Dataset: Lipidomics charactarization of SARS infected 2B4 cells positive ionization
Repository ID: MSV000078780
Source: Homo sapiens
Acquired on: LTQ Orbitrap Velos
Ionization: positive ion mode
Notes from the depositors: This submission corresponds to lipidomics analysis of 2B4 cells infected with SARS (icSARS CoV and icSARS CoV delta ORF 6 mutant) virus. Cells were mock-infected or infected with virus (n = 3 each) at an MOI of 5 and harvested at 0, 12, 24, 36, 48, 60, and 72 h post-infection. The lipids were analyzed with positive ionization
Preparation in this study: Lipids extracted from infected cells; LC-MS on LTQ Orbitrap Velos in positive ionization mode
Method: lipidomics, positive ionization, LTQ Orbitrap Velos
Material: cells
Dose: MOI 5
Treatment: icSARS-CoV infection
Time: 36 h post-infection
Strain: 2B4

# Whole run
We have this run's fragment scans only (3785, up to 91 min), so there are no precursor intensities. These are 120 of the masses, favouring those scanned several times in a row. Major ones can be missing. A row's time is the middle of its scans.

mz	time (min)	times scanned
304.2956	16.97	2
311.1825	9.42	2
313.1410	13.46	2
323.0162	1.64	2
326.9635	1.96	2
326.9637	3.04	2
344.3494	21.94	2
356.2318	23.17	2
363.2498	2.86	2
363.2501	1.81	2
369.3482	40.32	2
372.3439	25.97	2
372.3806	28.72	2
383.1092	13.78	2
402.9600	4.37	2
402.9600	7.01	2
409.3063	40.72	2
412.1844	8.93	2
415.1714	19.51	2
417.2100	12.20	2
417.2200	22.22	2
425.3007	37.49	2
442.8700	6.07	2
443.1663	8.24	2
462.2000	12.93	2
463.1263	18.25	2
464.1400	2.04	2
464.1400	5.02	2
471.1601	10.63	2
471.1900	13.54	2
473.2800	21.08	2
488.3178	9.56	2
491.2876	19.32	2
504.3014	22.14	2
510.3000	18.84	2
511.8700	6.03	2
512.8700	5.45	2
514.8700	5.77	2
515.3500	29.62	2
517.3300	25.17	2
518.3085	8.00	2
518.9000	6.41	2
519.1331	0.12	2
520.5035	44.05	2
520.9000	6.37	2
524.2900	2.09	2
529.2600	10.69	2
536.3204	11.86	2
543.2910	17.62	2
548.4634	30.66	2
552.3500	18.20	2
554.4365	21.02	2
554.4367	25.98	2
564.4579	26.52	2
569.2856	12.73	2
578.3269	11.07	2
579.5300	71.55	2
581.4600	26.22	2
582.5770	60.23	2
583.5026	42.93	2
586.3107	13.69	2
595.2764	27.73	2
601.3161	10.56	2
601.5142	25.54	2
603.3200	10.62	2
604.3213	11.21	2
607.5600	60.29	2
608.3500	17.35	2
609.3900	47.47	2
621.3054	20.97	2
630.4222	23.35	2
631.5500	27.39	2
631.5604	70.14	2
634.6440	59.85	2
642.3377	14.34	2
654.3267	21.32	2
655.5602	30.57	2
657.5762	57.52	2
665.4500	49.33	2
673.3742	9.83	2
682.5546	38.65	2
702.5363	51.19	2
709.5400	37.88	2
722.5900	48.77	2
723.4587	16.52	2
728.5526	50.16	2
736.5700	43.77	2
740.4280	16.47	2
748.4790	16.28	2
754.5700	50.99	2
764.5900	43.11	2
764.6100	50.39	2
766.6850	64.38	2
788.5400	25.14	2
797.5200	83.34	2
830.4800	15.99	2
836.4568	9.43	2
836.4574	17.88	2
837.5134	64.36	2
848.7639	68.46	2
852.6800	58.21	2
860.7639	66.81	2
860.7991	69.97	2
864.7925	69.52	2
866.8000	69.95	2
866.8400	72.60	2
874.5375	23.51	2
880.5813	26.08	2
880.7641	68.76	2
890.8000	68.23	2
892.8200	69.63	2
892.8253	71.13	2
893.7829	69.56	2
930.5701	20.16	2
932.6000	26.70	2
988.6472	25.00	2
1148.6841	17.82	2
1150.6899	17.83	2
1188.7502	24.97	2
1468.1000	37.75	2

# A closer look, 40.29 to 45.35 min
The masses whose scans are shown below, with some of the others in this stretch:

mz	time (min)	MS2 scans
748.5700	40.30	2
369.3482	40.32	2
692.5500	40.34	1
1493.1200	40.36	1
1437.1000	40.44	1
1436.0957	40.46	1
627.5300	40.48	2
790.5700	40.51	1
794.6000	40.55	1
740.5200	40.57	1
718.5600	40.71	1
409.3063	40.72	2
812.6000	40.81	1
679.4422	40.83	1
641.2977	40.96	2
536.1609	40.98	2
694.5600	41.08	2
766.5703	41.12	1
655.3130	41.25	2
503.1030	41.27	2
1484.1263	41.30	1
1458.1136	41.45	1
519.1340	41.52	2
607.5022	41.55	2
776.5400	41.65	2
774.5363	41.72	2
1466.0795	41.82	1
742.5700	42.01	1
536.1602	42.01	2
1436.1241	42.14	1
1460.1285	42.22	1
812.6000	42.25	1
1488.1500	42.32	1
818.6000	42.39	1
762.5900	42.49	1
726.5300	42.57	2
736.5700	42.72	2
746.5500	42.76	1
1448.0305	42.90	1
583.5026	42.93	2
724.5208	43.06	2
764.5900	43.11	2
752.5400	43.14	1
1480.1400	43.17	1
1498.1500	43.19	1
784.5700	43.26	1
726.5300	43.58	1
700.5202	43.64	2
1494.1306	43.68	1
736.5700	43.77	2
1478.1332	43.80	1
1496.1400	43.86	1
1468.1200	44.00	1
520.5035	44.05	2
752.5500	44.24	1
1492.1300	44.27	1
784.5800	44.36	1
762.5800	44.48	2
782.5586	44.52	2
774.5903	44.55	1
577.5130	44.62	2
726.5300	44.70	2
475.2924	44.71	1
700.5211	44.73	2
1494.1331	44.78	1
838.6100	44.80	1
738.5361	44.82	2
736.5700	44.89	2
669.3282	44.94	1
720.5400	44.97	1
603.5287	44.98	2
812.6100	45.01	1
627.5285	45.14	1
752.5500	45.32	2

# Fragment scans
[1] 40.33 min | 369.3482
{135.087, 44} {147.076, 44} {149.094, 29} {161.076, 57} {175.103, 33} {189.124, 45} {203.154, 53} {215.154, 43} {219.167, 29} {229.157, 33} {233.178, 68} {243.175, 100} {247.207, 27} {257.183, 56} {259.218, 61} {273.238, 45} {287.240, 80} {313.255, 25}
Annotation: Composition C27H45+; not identified further. This scan alone may not settle the call. Some main peaks are unassigned, so the spectrum may be mixed.

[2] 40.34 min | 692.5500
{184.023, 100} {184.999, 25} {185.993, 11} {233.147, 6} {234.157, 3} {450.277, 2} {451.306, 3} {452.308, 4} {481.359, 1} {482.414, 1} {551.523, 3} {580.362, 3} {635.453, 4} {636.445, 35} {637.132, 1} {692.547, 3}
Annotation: Best ion formula, uncertain: C38H79NO7P+. This scan alone may not settle the call.

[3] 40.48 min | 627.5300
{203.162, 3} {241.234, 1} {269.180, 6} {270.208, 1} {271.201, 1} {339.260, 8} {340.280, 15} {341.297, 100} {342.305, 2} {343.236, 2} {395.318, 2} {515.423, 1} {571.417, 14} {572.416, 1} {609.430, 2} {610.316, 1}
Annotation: Best ion formula, uncertain: C41H71O4+. This scan alone may not settle the call. Some main peaks are unassigned, so the spectrum may be mixed.

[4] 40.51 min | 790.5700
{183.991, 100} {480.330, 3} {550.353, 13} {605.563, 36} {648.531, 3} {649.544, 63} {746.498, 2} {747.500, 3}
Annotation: A weak lead: PC O-38:7, C46H80NO7P, [M+H]+. Estimated probability 0.63.

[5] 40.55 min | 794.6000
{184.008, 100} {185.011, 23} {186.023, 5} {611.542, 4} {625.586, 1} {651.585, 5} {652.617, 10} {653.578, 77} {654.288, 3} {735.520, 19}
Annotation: Composition C46H85NO7P+; not identified further. This scan alone may not settle the call.

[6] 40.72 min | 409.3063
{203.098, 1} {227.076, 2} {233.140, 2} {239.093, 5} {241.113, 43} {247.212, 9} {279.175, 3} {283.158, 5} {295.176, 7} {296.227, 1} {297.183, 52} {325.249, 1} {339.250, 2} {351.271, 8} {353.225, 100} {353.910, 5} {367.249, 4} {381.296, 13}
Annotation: Best ion formula, uncertain: C28H41O2+. This scan alone may not settle the call. Some main peaks are unassigned, so the spectrum may be mixed.

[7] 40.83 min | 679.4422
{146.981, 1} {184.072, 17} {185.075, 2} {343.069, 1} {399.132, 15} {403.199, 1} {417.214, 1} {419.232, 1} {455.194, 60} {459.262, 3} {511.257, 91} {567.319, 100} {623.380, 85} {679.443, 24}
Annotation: Neutral losses: C4H8 to 623.380. Assigned ions: 623.380 C38H56O5P+, 567.319 C34H48O5P+, 511.257 C30H40O5P+. C42H64O5P+; most likely C42H63O5P as [M+H]+. No structure assigned. Estimated probability 0.81. Class: Organic phosphoric acids and derivatives.

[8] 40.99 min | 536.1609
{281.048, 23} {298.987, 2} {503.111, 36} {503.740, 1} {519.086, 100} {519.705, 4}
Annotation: Likely siloxane background ion. This scan alone may not settle the call. Estimated probability 0.93.

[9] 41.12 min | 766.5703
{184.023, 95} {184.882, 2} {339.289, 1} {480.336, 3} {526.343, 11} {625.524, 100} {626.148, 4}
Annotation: Best ion formula, uncertain: C44H81NO7P+. This scan alone may not settle the call.

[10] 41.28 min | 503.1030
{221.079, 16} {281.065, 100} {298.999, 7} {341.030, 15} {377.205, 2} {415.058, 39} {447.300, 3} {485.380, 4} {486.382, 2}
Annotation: Likely siloxane background ion. This scan alone may not settle the call. Estimated probability 0.93.

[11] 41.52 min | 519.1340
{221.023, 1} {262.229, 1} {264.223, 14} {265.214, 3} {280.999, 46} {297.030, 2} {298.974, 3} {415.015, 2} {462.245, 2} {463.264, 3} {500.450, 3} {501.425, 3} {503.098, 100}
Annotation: Likely siloxane background ion. This scan alone may not settle the call. Estimated probability 0.93.

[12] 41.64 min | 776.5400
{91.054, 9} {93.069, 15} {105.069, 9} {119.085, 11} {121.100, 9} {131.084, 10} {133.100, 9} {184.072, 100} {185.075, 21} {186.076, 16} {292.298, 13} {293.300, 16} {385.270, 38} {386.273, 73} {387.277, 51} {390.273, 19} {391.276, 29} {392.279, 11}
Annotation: Small ions: 133.100 C10H13+, 131.084 C10H11+, 121.100 C9H13+, 119.085 C9H11+, 93.069 C7H9+.

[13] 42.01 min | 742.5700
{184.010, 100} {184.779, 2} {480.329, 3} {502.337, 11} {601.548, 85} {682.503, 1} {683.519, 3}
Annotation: Best ion formula, uncertain: C42H81NO7P+. This scan alone may not settle the call. Some main peaks are unassigned, so the spectrum may be mixed.

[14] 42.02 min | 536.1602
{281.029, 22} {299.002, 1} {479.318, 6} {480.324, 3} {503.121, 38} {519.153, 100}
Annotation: Likely siloxane background ion. This scan alone may not settle the call. Estimated probability 0.93.

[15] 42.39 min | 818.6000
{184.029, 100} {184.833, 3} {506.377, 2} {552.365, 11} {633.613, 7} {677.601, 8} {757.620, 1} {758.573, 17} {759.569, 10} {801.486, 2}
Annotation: Likely the lipid PC O-40:7 (C48H84NO7P, [M+H]+). This scan alone may not settle the call. Estimated probability 0.75.

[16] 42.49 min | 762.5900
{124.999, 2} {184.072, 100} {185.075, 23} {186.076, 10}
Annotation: C42H85NO8P+; most likely C42H84NO8P as [M+H]+. No structure assigned. Estimated probability 1.00. Class: Glycerophospholipids.

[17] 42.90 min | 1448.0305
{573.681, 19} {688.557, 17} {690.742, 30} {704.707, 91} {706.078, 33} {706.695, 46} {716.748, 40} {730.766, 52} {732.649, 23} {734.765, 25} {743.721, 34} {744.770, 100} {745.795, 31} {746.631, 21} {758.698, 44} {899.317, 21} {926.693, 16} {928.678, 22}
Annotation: Best ion formula, uncertain: C82H149N2O14P2+. Another ion of the same compound would help confirm this. Some main peaks are unassigned, so the spectrum may be mixed.

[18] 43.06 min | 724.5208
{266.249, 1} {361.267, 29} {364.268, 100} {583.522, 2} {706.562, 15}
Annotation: Best ion formula, uncertain: C41H75NO7P+.

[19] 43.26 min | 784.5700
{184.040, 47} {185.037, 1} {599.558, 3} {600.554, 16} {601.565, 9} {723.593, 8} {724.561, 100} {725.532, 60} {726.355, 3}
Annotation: Best ion formula, uncertain: C42H82NNaO8P+. What was isolated is the M+2 isotope of that ion. Estimated probability 0.54.

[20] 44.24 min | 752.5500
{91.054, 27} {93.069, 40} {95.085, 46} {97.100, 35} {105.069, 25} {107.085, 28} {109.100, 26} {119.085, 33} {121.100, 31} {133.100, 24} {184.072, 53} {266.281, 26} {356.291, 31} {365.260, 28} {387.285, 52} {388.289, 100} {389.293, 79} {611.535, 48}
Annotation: Precursor ion composition C43H79NO7P+; no structure assigned.

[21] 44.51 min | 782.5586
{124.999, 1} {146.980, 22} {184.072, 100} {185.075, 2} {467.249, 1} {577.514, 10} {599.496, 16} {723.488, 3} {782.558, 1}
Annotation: Fragment formulas: 599.496 C37H68NaO4+, 146.980 C2H5NaO4P+. Composition C42H82NNaO8P+; not identified further. Estimated probability 0.97. Class: Glycerophospholipids.

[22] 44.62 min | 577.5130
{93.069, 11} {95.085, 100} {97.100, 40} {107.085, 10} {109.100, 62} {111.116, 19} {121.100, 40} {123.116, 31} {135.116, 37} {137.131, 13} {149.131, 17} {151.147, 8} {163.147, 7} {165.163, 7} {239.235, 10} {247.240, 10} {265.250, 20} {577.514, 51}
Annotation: Assigned ions: 109.100 C8H13+, 95.085 C7H11+. C37H69O4+; most likely C37H70O5 as [M+H-H2O]+. No structure assigned. Estimated probability 0.95. Class: Glycerolipids.

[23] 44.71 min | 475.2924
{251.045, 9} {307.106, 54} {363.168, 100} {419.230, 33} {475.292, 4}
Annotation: Peaks explained: 363.168 C20H28O4P+, 307.106 C16H20O4P+. C28H44O4P+; most likely C28H43O4P as [M+H]+. No structure assigned. Estimated probability 0.99. Class: Organic phosphoric acids and derivatives.
Ranked candidates for C28H43O4P [M+H]+:
  bis(2,4-ditert-butylphenyl) hydrogen phosphate, CC(C)(C)c1ccc(OP(=O)(O)Oc2ccc(C(C)(C)C)cc2C(C)(C)C)c(C(C)(C)C)c1 (0.36)
  none of these (0.64)

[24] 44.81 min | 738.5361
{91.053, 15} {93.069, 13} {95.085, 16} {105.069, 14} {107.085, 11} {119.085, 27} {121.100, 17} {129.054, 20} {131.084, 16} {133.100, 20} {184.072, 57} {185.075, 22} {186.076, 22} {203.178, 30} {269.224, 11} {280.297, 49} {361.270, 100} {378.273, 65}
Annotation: Assigned ions: 378.273 C19H41NO4P+, 361.270 C23H37O3+, 280.297 C19H38N+, 203.178 C15H23+, 184.072 C5H15NO4P+, 119.085 C9H11+. Composition C42H77NO7P+; not identified further. Estimated probability 1.00. Class: Glycerophospholipids.

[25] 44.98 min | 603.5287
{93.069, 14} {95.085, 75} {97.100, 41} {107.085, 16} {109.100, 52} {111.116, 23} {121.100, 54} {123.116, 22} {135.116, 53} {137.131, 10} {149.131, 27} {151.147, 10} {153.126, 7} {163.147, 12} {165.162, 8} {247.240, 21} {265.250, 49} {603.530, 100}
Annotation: Fragment formulas: 135.116 C10H15+, 121.100 C9H13+, 95.085 C7H11+. C39H71O4+; most likely C39H72O5 as [M+H-H2O]+. No structure assigned. Estimated probability 0.96. Class: Glycerolipids.

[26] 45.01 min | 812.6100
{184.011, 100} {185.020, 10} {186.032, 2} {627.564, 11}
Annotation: Assigned product ions: 627.564 C42H75O3+, 185.020 C4H10O6P+. Best ion formula, uncertain: C46H87NO8P+. Estimated probability 0.81.

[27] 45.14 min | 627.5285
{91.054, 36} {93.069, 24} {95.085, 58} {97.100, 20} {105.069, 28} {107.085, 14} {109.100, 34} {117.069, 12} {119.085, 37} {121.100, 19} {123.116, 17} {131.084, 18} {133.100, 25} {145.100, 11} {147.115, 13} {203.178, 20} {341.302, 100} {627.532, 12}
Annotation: Fragments: 341.302 C21H41O3+, 95.085 C7H11+. C41H71O4+; most likely C41H72O5 as [M+H-H2O]+. No structure assigned. Estimated probability 0.95. Class: Glycerolipids.

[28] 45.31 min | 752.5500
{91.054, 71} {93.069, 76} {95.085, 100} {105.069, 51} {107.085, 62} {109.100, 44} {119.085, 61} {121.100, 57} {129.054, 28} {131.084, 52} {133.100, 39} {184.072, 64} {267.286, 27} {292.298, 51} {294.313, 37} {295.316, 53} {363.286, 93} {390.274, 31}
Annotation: Precursor ion composition C43H79NO7P+; no structure assigned.

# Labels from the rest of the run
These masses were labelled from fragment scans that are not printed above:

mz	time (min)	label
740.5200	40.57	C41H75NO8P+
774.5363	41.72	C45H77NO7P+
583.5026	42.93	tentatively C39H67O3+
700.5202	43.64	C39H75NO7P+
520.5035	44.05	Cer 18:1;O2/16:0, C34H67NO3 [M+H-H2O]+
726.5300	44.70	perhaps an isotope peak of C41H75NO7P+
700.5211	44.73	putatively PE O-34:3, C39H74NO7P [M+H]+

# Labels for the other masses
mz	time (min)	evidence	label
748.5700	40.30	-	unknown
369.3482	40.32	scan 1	probably C27H45+ (the spectrum may be mixed)
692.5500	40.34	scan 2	tentatively C38H79NO7P+
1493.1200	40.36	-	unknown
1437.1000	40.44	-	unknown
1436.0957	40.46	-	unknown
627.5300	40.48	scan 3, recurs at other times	tentatively C41H71O4+ (the spectrum may be mixed) (perhaps background, or a peak's tail)
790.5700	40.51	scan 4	tentatively PC O-38:7, C46H80NO7P [M+H]+
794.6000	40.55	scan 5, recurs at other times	probably C46H85NO7P+ (perhaps background, or a peak's tail)
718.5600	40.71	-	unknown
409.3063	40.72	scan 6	tentatively C28H41O2+ (the spectrum may be mixed)
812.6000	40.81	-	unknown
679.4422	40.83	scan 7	probably C42H63O5P [M+H]+
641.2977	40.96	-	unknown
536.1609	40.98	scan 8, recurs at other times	probably a siloxane background ion (perhaps background, or a peak's tail)
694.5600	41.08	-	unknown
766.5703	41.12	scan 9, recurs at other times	tentatively C44H81NO7P+ (perhaps background, or a peak's tail)
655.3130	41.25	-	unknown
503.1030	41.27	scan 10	probably a siloxane background ion
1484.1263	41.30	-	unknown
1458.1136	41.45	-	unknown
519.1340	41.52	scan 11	probably a siloxane background ion
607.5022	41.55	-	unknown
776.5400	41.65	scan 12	unknown
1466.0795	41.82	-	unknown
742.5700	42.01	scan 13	tentatively C42H81NO7P+ (the spectrum may be mixed)
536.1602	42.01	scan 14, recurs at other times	probably a siloxane background ion (perhaps background, or a peak's tail)
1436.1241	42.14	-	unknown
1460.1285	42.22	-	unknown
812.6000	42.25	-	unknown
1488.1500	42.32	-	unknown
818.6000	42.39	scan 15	likely PC O-40:7, C48H84NO7P [M+H]+
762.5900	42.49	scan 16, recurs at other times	probably C42H84NO8P [M+H]+ (perhaps background, or a peak's tail)
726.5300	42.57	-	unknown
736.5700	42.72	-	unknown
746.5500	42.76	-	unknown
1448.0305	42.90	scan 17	tentatively C82H149N2O14P2+ (the spectrum may be mixed)
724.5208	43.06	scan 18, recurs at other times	tentatively C41H75NO7P+ (perhaps background, or a peak's tail)
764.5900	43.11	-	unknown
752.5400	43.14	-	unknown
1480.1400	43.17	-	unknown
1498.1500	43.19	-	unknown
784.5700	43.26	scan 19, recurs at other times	perhaps an isotope peak of C42H82NNaO8P+ (perhaps background, or a peak's tail)
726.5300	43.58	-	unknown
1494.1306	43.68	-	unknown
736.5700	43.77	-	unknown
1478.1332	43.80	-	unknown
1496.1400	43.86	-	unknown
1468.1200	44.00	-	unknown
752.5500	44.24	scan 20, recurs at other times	C43H79NO7P+ (perhaps background, or a peak's tail)
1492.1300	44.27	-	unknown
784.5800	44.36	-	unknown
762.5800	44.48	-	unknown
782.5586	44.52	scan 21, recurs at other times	C42H82NNaO8P+ (perhaps background, or a peak's tail)
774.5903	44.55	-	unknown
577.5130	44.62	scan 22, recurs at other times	probably C37H70O5 [M+H-H2O]+ (perhaps background, or a peak's tail)
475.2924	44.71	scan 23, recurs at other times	probably C28H43O4P [M+H]+ (perhaps background, or a peak's tail)
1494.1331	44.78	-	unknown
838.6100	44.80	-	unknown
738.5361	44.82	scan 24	C42H77NO7P+
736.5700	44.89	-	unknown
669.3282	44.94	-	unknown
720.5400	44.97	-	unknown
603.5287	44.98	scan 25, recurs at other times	probably C39H72O5 [M+H-H2O]+ (perhaps background, or a peak's tail)
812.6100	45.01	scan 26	tentatively C46H87NO8P+
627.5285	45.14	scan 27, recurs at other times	probably C41H72O5 [M+H-H2O]+ (perhaps background, or a peak's tail)
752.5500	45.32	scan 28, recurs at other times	C43H79NO7P+ (perhaps background, or a peak's tail)